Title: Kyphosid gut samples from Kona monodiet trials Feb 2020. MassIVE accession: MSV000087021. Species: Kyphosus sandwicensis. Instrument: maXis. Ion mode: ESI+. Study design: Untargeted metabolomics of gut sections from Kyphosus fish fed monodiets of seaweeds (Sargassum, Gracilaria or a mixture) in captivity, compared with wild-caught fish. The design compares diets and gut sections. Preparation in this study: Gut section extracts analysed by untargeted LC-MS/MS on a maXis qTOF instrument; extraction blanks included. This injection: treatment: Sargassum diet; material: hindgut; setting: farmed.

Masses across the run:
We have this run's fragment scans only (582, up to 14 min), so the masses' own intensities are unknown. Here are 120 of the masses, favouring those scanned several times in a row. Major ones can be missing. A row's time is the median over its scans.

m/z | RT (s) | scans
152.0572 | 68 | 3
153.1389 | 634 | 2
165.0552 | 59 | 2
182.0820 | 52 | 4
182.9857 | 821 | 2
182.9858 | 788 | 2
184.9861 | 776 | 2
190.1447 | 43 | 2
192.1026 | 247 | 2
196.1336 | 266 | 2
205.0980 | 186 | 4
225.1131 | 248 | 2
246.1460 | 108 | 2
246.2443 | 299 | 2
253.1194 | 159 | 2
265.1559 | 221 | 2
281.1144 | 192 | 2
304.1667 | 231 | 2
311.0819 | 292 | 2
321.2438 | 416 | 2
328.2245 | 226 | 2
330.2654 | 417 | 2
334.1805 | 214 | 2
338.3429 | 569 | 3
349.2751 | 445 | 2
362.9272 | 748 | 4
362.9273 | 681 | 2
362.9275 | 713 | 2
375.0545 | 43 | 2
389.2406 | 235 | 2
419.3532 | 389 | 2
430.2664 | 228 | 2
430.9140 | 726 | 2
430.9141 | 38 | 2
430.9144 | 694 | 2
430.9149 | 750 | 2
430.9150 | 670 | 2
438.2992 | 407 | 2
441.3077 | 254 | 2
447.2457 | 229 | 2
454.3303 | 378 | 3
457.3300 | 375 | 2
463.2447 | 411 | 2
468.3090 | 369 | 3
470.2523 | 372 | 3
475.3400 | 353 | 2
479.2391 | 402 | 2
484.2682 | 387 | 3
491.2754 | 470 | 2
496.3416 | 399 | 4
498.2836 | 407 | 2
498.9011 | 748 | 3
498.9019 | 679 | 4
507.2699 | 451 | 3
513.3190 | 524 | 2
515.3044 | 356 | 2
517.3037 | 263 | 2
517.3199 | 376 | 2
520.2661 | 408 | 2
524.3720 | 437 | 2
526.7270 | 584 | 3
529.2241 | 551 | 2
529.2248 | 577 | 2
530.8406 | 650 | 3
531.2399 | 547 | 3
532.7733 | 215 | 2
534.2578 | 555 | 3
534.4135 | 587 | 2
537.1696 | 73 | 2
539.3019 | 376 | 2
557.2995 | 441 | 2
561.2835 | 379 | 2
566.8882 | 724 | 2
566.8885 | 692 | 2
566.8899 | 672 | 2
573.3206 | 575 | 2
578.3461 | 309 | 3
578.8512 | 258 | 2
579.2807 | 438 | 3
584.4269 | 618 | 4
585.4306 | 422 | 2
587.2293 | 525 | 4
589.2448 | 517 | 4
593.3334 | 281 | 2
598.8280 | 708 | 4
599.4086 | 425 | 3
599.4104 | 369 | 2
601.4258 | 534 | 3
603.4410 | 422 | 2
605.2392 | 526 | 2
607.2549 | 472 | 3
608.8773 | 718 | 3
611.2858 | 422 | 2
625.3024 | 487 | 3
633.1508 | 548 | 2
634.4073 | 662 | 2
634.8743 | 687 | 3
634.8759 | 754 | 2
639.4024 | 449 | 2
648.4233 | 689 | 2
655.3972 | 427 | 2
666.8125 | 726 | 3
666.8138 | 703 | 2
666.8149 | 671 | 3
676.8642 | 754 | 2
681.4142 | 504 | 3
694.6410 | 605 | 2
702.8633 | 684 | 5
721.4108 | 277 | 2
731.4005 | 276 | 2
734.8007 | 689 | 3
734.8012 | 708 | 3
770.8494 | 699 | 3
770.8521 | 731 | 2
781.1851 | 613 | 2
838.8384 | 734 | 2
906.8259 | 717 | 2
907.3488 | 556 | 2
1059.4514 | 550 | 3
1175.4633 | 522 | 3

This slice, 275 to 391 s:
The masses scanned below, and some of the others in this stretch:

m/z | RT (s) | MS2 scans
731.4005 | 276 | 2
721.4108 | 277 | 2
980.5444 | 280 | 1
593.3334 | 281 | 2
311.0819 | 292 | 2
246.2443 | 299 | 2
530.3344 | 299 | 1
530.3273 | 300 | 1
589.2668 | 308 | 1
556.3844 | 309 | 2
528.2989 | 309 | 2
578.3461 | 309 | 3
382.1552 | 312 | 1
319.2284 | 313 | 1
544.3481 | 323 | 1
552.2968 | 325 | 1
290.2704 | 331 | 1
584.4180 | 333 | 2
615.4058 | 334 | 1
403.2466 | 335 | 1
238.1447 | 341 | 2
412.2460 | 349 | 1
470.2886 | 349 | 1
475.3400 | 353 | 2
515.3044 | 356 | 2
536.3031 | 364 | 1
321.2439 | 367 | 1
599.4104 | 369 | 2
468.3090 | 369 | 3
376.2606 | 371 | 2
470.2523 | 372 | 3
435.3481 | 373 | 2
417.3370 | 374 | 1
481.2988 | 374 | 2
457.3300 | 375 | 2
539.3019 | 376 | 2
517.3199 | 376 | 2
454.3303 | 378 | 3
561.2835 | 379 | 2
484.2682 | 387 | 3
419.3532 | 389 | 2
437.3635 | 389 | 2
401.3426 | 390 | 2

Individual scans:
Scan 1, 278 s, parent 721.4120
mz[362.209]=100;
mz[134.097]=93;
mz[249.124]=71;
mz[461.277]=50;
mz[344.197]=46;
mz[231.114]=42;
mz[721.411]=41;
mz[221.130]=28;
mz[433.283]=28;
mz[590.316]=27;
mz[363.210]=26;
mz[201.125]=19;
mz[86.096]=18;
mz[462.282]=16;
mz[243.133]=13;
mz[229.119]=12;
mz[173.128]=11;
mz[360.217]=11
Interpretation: Best ion formula, uncertain: C35H57N6O10+. (p = 0.58).
Annotated peaks:
86.096: C5H12N+
134.097: C9H12N+
173.128: C8H17N2O2+
243.133: C11H19N2O4+
249.124: C13H17N2O3+
344.197: C19H26N3O3+
461.277: C24H37N4O5+
590.316: C29H44N5O8+
721.411: precursor

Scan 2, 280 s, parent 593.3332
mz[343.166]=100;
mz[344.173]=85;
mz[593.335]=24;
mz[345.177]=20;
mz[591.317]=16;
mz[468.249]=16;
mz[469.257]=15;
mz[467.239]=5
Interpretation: C33H45N4O6+; most likely C33H44N4O6 as [M+H]+. No structure assigned. (p = 0.87). Class: Tetrapyrroles and derivatives.
Chance of each structure for C33H44N4O6 [M+H]+:
CCC1=C(C)C(=O)NC1CC1=NC(=Cc2[nH]c(CC3NC(=O)C(CC)C3C)c(C)c2CCC(=O)O)C(CCC(=O)O)=C1C (in silico) 12%
CCC=C(C)C(Cc1[nH]c(C=C2N=C(CC3NC(=O)C(C)=C3CC)C(C)=C2CCC(=O)O)c(CCC(=O)O)c1C)NC=O 4%
other 84%
Annotated peaks:
343.166: C19H23N2O4+
344.173: C19H24N2O4+•
468.249: C26H34N3O5+
593.335: precursor

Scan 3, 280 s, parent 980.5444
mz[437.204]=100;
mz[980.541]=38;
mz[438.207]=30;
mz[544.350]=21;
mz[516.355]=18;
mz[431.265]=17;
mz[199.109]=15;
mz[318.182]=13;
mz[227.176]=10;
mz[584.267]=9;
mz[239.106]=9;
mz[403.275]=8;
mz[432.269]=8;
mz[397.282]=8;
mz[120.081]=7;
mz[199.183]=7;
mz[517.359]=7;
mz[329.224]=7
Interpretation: By mass alone: 120.081 C8H10N+.

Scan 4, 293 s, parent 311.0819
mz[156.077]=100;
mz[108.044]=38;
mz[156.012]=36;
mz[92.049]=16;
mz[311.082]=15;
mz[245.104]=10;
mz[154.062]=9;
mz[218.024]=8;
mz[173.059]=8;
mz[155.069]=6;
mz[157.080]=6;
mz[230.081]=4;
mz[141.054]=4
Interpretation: [M+H]+ of C12H14N4O4S, probably Sulfadimethoxine, COc1cc(NS(=O)(=O)c2ccc(N)cc2)nc(OC)n1. (p = 0.79). Class: Benzene and substituted derivatives.
Chance of each structure for C12H14N4O4S [M+H]+:
Sulfadimethoxine, COc1cc(NS(=O)(=O)c2ccc(N)cc2)nc(OC)n1 79%
sulphamoprine, COc1cc(OC)nc(NS(=O)(=O)c2ccc(N)cc2)n1 9%
Sulfadoxine, COc1ncnc(NS(=O)(=O)c2ccc(N)cc2)c1OC 5%
other 7%
Annotated peaks:
92.049: C6H6N+
108.044: C6H6NO+
154.062: C6H8N3O2+
156.012: C6H6NO2S+
156.077: C6H10N3O2+
218.024: C6H8N3O4S+ loss of C6H7N
245.104: C12H13N4O2+ loss of H2O2S
311.082: precursor

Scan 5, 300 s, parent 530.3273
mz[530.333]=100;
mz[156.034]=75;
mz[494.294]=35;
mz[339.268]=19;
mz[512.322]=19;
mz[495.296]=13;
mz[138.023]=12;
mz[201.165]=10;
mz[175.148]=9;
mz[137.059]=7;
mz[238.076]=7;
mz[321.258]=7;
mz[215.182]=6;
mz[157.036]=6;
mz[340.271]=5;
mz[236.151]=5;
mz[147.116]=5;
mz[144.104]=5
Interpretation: Unknown.

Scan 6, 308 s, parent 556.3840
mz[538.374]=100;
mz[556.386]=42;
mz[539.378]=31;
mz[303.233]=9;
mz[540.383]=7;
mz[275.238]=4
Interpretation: Best ion formula, uncertain: C30H54NO8+. (p = 0.69).
Annotated peaks:
275.238: C19H31O+
303.233: C20H31O2+
538.374: C30H52NO7+ loss of H2O
556.386: precursor

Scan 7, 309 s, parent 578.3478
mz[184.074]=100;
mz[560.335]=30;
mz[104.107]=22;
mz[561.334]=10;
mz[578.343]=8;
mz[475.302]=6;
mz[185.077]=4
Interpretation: Best ion formula, uncertain: C28H53NO9P+. This ion alone may not settle the call.

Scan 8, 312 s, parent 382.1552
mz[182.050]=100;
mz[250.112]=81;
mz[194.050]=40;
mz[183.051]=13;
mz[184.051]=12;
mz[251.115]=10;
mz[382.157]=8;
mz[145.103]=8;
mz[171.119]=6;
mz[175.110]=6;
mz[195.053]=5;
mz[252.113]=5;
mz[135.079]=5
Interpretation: [M+H]+ of C16H23N5O4S, probably CSc1nc(NCC=C(C)C)c2ncn(C3OC(CO)C(O)C3O)c2n1. (p = 0.74). Class: Purine nucleosides.
Chance of each structure for C16H23N5O4S [M+H]+:
CSc1nc(NCC=C(C)C)c2ncn(C3OC(CO)C(O)C3O)c2n1 74%
other 26%
Annotated peaks:
171.119: C10H19S+
182.050: C6H8N5S+
184.051: C10H6N3O+
194.050: C7H8N5S+
250.112: C11H16N5S+
382.157: precursor

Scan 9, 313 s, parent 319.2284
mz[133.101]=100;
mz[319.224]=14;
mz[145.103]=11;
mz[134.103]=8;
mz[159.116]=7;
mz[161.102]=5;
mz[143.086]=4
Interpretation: Best ion formula, uncertain: C20H31O3+. This ion alone may not settle the call. (p = 0.88).
Annotated peaks:
133.101: C10H13+
143.086: C11H11+
319.224: precursor

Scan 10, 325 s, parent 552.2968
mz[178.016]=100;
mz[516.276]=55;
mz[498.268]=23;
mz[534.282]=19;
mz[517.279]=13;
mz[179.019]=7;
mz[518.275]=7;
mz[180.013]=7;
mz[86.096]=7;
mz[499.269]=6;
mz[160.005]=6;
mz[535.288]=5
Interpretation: C27H47NNaO7S+; most likely C27H47NO7S as [M+Na]+. No structure assigned. (p = 0.81). Class: Steroids and steroid derivatives. This ion alone may not settle the call.
Annotated peaks:
86.096: C5H12N+
160.005: C3H7NNaO3S+
178.016: C5H8NO4S+

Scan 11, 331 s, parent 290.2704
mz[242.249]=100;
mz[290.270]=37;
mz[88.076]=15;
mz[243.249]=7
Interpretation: C16H36NO3+; most likely C16H35NO3 as [M+H]+. No structure assigned. (p = 0.81). Class: Organonitrogen compounds.
Chance of each structure for C16H35NO3 [M+H]+:
N,N-bis(2-hydroxyethyl)dodecan-1-amine oxide, CCCCCCCCCCCC[N+]([O-])(CCO)CCO 46%
other 54%
Annotated peaks:
88.076: C4H10NO+
242.249: C15H32NO+ loss of CH4O2
290.270: precursor

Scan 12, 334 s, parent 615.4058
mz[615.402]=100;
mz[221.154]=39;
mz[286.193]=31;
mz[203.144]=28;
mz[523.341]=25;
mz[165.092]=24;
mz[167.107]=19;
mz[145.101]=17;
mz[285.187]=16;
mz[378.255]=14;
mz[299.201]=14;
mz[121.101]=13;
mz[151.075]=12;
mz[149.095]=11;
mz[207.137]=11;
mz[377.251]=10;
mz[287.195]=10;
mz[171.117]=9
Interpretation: Best ion formula, uncertain: C40H55O5+. (p = 0.56).
Annotated peaks:
121.101: C9H13+
145.101: C11H13+
151.075: C9H11O2+
167.107: C10H15O2+
171.117: C13H15+
203.144: C14H19O+
207.137: C13H19O2+
221.154: C14H21O2+
286.193: C19H26O2+•
299.201: C20H27O2+
378.255: C26H34O2+•
523.341: C33H47O5+ loss of C7H8
615.402: precursor

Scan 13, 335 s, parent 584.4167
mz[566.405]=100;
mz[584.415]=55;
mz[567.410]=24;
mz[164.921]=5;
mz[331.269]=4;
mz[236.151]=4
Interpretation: C32H58NO8+; most likely C32H57NO8 as [M+H]+. No structure assigned. (p = 0.74).
Annotated peaks:
566.405: C32H56NO7+ loss of H2O
584.415: precursor

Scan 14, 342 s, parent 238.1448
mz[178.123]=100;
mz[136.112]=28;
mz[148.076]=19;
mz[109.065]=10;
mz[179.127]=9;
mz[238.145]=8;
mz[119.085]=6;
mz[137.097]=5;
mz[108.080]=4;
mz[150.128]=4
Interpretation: C13H20NO3+; most likely C13H19NO3 as [M+H]+. No structure assigned. (p = 0.86).
Annotated peaks:
108.080: C7H10N+
109.065: C7H9O+
119.085: C9H11+
136.112: C9H14N+
137.097: C9H13O+
148.076: C9H10NO+ loss of C4H10O2
150.128: C10H16N+ loss of C3H4O3
178.123: C11H16NO+ loss of C2H4O2
238.145: precursor

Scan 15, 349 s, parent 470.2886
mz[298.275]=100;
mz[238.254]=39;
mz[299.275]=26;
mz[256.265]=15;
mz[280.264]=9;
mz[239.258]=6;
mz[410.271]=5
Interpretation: Best ion formula, uncertain: C21H45NO8P+. (p = 0.53).
Annotated peaks:
238.254: C16H32N+
280.264: C18H34NO+
298.275: C18H36NO2+

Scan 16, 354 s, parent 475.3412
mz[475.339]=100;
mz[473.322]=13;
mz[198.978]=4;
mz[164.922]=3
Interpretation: Best ion formula, uncertain: C27H48NaO5+. This ion alone may not settle the call.

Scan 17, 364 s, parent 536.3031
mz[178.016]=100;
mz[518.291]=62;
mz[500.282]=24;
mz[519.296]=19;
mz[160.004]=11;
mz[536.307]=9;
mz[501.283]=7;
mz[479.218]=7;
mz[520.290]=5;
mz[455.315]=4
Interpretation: Composition C27H47NNaO6S+; not identified further.

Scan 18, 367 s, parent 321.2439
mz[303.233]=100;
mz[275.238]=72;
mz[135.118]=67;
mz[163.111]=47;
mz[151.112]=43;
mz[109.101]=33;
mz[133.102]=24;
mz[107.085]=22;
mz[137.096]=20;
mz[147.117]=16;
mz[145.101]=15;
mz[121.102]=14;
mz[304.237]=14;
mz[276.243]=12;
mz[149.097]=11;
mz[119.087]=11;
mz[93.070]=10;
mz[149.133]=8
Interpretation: Tentatively 12,15-Epoxy-13,14-dimethyloctadeca-12,14,16-trienoic acid, CC=Cc1oc(CCCCCCCCCCC(=O)O)c(C)c1C or a related isomer (C20H32O3, [M+H]+). (p = 0.56).
Annotated peaks:
93.070: C7H9+
107.085: C8H11+
109.101: C8H13+
121.102: C9H13+
133.102: C10H13+
135.118: C10H15+
137.096: C9H13O+
145.101: C11H13+
147.117: C11H15+
149.097: C10H13O+
149.133: C11H17+
151.112: C10H15O+
163.111: C11H15O+
275.238: C19H31O+ loss of CH2O2
303.233: C20H31O2+ loss of H2O

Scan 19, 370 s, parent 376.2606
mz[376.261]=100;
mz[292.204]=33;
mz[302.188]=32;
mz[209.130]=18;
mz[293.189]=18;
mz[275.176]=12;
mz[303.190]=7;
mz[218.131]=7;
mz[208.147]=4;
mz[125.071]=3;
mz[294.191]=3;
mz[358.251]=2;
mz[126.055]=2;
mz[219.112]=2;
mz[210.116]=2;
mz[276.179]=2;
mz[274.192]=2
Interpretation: [M+H]+ of C21H33N3O3, probably CC(C)(C)C(=O)Nc1cc(NC(=O)C(C)(C)C)cc(NC(=O)C(C)(C)C)c1. (p = 0.71).
Chance of each structure for C21H33N3O3 [M+H]+:
CC(C)(C)C(=O)Nc1cc(NC(=O)C(C)(C)C)cc(NC(=O)C(C)(C)C)c1 71%
other 29%
Annotated peaks:
125.071: C6H9N2O+
126.055: C6H8NO2+
218.131: C14H18O2+•
219.112: C12H15N2O2+
274.192: C16H24N3O+
275.176: C16H23N2O2+
292.204: C18H28O3+•
376.261: precursor

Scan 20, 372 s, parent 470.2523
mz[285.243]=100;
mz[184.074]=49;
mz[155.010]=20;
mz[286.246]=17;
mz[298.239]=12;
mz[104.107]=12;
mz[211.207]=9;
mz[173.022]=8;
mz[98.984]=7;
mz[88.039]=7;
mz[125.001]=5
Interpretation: Tentatively the lipid LPS 14:0 (C20H40NO9P, [M+H]+). (p = 0.60).
Annotated peaks:
88.039: C3H6NO2+
98.984: H4O4P+
104.107: C5H14NO+
155.010: C3H8O5P+
184.074: C5H15NO4P+
285.243: C17H33O3+
298.239: C17H32NO3+

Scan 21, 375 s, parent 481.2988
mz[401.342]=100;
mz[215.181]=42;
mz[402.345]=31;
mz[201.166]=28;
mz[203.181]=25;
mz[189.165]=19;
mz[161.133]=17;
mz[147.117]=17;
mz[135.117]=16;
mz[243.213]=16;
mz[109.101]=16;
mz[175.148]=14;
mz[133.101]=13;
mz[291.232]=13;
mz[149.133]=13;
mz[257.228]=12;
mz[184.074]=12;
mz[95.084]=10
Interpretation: Best ion formula, uncertain: C27H45O5S+. This ion alone may not settle the call. (p = 0.62).
Annotated peaks:
109.101: C8H13+
133.101: C10H13+
135.117: C10H15+
147.117: C11H15+
149.133: C11H17+
161.133: C12H17+
175.148: C13H19+
189.165: C14H21+
291.232: C19H31O2+
401.342: C27H45O2+ loss of SO3

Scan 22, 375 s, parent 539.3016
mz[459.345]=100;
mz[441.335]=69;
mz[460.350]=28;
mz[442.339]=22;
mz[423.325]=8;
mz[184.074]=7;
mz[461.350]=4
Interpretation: C27H48NaO7S+; most likely C27H48O7S as [M+Na]+. No structure assigned. (p = 0.87). Class: Steroids and steroid derivatives.
Annotated peaks:
423.325: C24H48NaO2S+
441.335: C27H46NaO3+ loss of H2O4S
459.345: C27H48NaO4+ loss of SO3

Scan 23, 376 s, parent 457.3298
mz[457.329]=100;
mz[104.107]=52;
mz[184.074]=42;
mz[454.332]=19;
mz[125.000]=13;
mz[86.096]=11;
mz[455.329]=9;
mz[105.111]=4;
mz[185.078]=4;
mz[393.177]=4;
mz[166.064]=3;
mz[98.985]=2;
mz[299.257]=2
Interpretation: By mass alone: 104.107 C5H14NO+, 86.096 C5H12N+. Commonly read as 104.107 (choline), though other structures fit.

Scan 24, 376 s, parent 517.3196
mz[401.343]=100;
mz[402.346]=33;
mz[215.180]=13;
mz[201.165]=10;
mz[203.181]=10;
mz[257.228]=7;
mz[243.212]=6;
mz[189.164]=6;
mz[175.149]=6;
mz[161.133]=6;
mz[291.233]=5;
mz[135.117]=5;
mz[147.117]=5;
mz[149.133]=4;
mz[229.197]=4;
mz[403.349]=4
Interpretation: Elutes with scan 22, and the two masses fit one molecule, C27H48O7S, as [M+Na]+ there and [M+H]+ here. The ion is then C27H49O7S+.

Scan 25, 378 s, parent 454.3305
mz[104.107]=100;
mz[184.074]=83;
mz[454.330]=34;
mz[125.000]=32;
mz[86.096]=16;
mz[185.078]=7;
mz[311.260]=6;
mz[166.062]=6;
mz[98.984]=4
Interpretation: Likely the lipid LPC O-14:0 (C22H48NO6P, [M+H]+). (p = 0.80).
Annotated peaks:
86.096: C5H12N+
98.984: H4O4P+
104.107: C5H14NO+
125.000: C2H6O4P+
166.062: C5H13NO3P+
184.074: C5H15NO4P+
454.330: precursor

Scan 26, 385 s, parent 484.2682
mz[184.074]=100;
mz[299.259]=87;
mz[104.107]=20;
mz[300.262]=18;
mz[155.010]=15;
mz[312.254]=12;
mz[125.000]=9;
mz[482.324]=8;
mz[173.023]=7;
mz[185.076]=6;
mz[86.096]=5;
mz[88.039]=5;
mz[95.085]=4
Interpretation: Tentatively the lipid LPS 15:0 (C21H42NO9P, [M+H]+). (p = 0.58).
Annotated peaks:
86.096: C5H12N+
88.039: C3H6NO2+
95.085: C7H11+
104.107: C5H14NO+
125.000: C2H6O4P+
155.010: C3H8O5P+
184.074: C5H15NO4P+
299.259: C18H35O3+
312.254: C18H34NO3+

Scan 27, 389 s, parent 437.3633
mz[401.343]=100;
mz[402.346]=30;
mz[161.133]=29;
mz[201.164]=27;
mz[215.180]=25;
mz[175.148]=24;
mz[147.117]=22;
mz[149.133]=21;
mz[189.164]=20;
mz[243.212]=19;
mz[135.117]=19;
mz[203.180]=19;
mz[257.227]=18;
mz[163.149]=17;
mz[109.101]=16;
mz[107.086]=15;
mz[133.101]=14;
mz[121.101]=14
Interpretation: Tentatively CC(CCCC(CO)CO)C1CCC2C3C(O)CC4CC(O)CCC4(C)C3CCC12C or a related isomer (C27H48O4, [M+H]+). (p = 0.52). Class: Steroids and steroid derivatives.
Chance of each structure for C27H48O4 [M+H]+:
CC(CCCC(CO)CO)C1CCC2C3C(O)CC4CC(O)CCC4(C)C3CCC12C 26%
other 74%
Annotated peaks:
107.086: C8H11+
109.101: C8H13+
121.101: C9H13+
133.101: C10H13+
135.117: C10H15+
147.117: C11H15+
149.133: C11H17+
161.133: C12H17+
163.149: C12H19+
175.148: C13H19+
189.164: C14H21+
201.164: C15H21+
203.180: C15H23+
215.180: C16H23+
401.343: C27H45O2+ loss of 2 H2O

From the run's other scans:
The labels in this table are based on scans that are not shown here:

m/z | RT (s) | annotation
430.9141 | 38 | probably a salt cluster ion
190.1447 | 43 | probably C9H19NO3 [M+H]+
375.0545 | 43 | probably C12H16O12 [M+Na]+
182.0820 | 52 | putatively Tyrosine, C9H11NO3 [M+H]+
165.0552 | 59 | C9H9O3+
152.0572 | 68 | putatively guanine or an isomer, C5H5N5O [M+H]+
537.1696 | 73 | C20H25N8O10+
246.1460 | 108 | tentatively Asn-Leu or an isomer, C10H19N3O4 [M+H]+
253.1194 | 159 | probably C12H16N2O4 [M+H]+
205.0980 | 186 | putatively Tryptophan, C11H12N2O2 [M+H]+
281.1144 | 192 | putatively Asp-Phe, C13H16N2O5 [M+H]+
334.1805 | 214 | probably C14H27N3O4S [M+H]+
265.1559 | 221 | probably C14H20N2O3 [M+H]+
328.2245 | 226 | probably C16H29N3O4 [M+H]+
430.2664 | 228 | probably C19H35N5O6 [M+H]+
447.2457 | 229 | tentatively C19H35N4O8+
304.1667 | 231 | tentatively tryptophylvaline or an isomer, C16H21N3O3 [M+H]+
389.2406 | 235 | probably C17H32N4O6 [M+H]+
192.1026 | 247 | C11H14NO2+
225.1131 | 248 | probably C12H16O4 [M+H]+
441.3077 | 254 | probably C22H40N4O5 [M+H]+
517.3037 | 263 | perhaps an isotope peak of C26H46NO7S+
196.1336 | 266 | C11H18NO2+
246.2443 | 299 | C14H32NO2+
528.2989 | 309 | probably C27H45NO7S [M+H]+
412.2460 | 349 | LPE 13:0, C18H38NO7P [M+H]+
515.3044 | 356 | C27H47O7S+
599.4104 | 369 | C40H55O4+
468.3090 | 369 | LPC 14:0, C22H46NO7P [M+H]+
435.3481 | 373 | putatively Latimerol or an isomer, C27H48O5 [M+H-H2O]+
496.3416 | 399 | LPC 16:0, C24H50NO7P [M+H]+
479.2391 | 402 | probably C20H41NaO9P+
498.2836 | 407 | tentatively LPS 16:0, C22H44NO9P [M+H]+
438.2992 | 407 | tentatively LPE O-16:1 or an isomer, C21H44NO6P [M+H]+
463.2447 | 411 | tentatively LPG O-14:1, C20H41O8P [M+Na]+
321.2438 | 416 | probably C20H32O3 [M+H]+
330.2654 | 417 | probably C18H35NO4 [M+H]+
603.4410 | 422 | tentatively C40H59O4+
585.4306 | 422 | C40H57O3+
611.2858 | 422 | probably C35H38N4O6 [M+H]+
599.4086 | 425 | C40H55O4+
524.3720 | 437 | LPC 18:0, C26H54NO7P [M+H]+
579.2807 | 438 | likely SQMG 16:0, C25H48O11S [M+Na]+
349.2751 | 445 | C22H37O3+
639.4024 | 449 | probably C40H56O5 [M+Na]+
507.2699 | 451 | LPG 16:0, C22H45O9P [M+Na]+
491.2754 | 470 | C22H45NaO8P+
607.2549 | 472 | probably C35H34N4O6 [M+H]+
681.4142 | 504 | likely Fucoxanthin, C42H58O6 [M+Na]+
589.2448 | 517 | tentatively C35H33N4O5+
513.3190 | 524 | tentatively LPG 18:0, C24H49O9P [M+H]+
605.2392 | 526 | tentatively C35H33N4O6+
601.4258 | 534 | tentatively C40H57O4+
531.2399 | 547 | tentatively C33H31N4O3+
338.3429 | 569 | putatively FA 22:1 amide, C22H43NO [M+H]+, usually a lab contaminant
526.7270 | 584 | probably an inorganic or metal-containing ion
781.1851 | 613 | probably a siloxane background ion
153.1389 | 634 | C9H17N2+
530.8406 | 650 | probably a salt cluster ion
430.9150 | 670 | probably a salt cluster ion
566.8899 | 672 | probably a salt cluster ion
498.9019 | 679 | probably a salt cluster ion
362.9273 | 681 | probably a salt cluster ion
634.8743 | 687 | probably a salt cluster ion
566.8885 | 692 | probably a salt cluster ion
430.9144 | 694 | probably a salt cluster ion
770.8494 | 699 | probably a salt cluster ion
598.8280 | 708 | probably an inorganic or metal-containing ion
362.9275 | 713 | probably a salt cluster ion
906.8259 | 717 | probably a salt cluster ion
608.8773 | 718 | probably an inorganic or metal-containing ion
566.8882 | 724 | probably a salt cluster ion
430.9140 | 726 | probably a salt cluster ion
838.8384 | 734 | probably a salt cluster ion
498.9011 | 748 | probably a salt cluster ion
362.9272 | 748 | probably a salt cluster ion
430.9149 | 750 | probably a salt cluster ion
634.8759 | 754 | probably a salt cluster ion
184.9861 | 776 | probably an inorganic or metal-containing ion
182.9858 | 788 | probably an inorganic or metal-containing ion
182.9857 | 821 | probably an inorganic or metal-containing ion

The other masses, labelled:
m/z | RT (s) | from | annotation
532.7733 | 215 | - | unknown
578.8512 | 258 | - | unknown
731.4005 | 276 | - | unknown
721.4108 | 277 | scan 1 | tentatively C35H57N6O10+
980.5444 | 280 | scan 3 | unknown
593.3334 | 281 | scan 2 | probably C33H44N4O6 [M+H]+
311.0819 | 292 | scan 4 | likely Sulfadimethoxine, C12H14N4O4S [M+H]+, often an added standard
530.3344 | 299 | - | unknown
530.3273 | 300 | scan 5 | unknown
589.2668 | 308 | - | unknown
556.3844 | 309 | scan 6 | tentatively C30H54NO8+
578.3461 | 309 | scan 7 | tentatively C28H53NO9P+
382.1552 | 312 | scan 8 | likely CSc1nc(NCC=C(C)C)c2ncn(C3OC(CO)C(O)C3O)c2n1, C16H23N5O4S [M+H]+
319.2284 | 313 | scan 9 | tentatively C20H31O3+
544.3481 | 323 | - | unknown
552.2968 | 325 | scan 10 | probably C27H47NO7S [M+Na]+
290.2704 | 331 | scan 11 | probably C16H35NO3 [M+H]+
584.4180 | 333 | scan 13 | probably C32H57NO8 [M+H]+
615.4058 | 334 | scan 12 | tentatively C40H55O5+
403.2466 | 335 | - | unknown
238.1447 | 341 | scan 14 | probably C13H19NO3 [M+H]+
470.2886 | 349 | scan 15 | tentatively C21H45NO8P+
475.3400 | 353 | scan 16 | tentatively C27H48NaO5+
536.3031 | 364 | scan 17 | probably C27H47NNaO6S+
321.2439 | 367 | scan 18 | tentatively 12,15-Epoxy-13,14-dimethyloctadeca-12,14,16-trienoic acid or an isomer, C20H32O3 [M+H]+
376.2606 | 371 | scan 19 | likely CC(C)(C)C(=O)Nc1cc(NC(=O)C(C)(C)C)cc(NC(=O)C(C)(C)C)c1, C21H33N3O3 [M+H]+, usually a lab contaminant
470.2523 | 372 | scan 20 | tentatively LPS 14:0, C20H40NO9P [M+H]+
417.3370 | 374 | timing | probably [M+H-2H2O]+ of the molecule that gives 435.3481 (putatively Latimerol or an isomer)
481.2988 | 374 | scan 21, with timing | probably [M+H-2H2O]+ of the molecule that gives 517.3199 (C27H48O7S)
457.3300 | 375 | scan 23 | unknown
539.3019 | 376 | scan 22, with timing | probably [M+Na]+ of the molecule that gives 517.3199 (C27H48O7S)
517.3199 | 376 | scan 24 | probably C27H48O7S [M+H]+
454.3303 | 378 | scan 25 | likely LPC O-14:0, C22H48NO6P [M+H]+
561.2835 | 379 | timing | probably [M+2Na-H]+ of the molecule that gives 517.3199 (C27H48O7S)
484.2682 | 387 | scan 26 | tentatively LPS 15:0, C21H42NO9P [M+H]+
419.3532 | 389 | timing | probably [M+H-H2O]+ of the molecule that gives 437.3635 (C27H48O4)
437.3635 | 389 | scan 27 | tentatively CC(CCCC(CO)CO)C1CCC2C3C(O)CC4CC(O)CCC4(C)C3CCC12C or an isomer, C27H48O4 [M+H]+
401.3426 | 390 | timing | probably [M+H-2H2O]+ of the molecule that gives 437.3635 (C27H48O4)
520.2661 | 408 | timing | probably [M+Na]+ of the molecule that gives 498.2836 (tentatively LPS 16:0)
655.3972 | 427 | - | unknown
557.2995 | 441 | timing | probably [M+H]+ of the molecule that gives 579.2807 (likely SQMG 16:0)
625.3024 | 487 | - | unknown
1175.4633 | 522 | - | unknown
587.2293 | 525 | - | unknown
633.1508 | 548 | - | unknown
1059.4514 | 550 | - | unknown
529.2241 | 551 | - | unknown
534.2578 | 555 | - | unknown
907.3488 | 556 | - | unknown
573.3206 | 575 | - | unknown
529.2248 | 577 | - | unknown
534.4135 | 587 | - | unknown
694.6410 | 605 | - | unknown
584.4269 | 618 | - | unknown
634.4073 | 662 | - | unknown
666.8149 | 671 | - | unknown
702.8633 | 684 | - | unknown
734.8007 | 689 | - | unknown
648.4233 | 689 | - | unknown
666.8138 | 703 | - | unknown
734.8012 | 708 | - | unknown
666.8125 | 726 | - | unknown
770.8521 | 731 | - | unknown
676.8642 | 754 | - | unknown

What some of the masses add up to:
- At 373 s, 2 masses probably come from one molecule, putatively Latimerol or an isomer (C27H48O5): 435.3481 [M+H-H2O]+ and 417.3370 [M+H-2H2O]+.
- At 376 s, 4 masses probably come from one molecule, C27H48O7S: 517.3199 [M+H]+, 539.3019 [M+Na]+, 481.2988 [M+H-2H2O]+ and 561.2835 [M+2Na-H]+.
- At 389 s, 3 masses probably come from one molecule, tentatively CC(CCCC(CO)CO)C1CCC2C3C(O)CC4CC(O)CCC4(C)C3CCC12C or an isomer (C27H48O4): 437.3635 [M+H]+, 419.3532 [M+H-H2O]+ and 401.3426 [M+H-2H2O]+.
- At 407 s, 2 masses probably come from one molecule, tentatively LPS 16:0 (C22H44NO9P): 498.2836 [M+H]+ and 520.2661 [M+Na]+.
- At 438 s, 2 masses probably come from one molecule, likely SQMG 16:0 (C25H48O11S): 579.2807 [M+Na]+ and 557.2995 [M+H]+.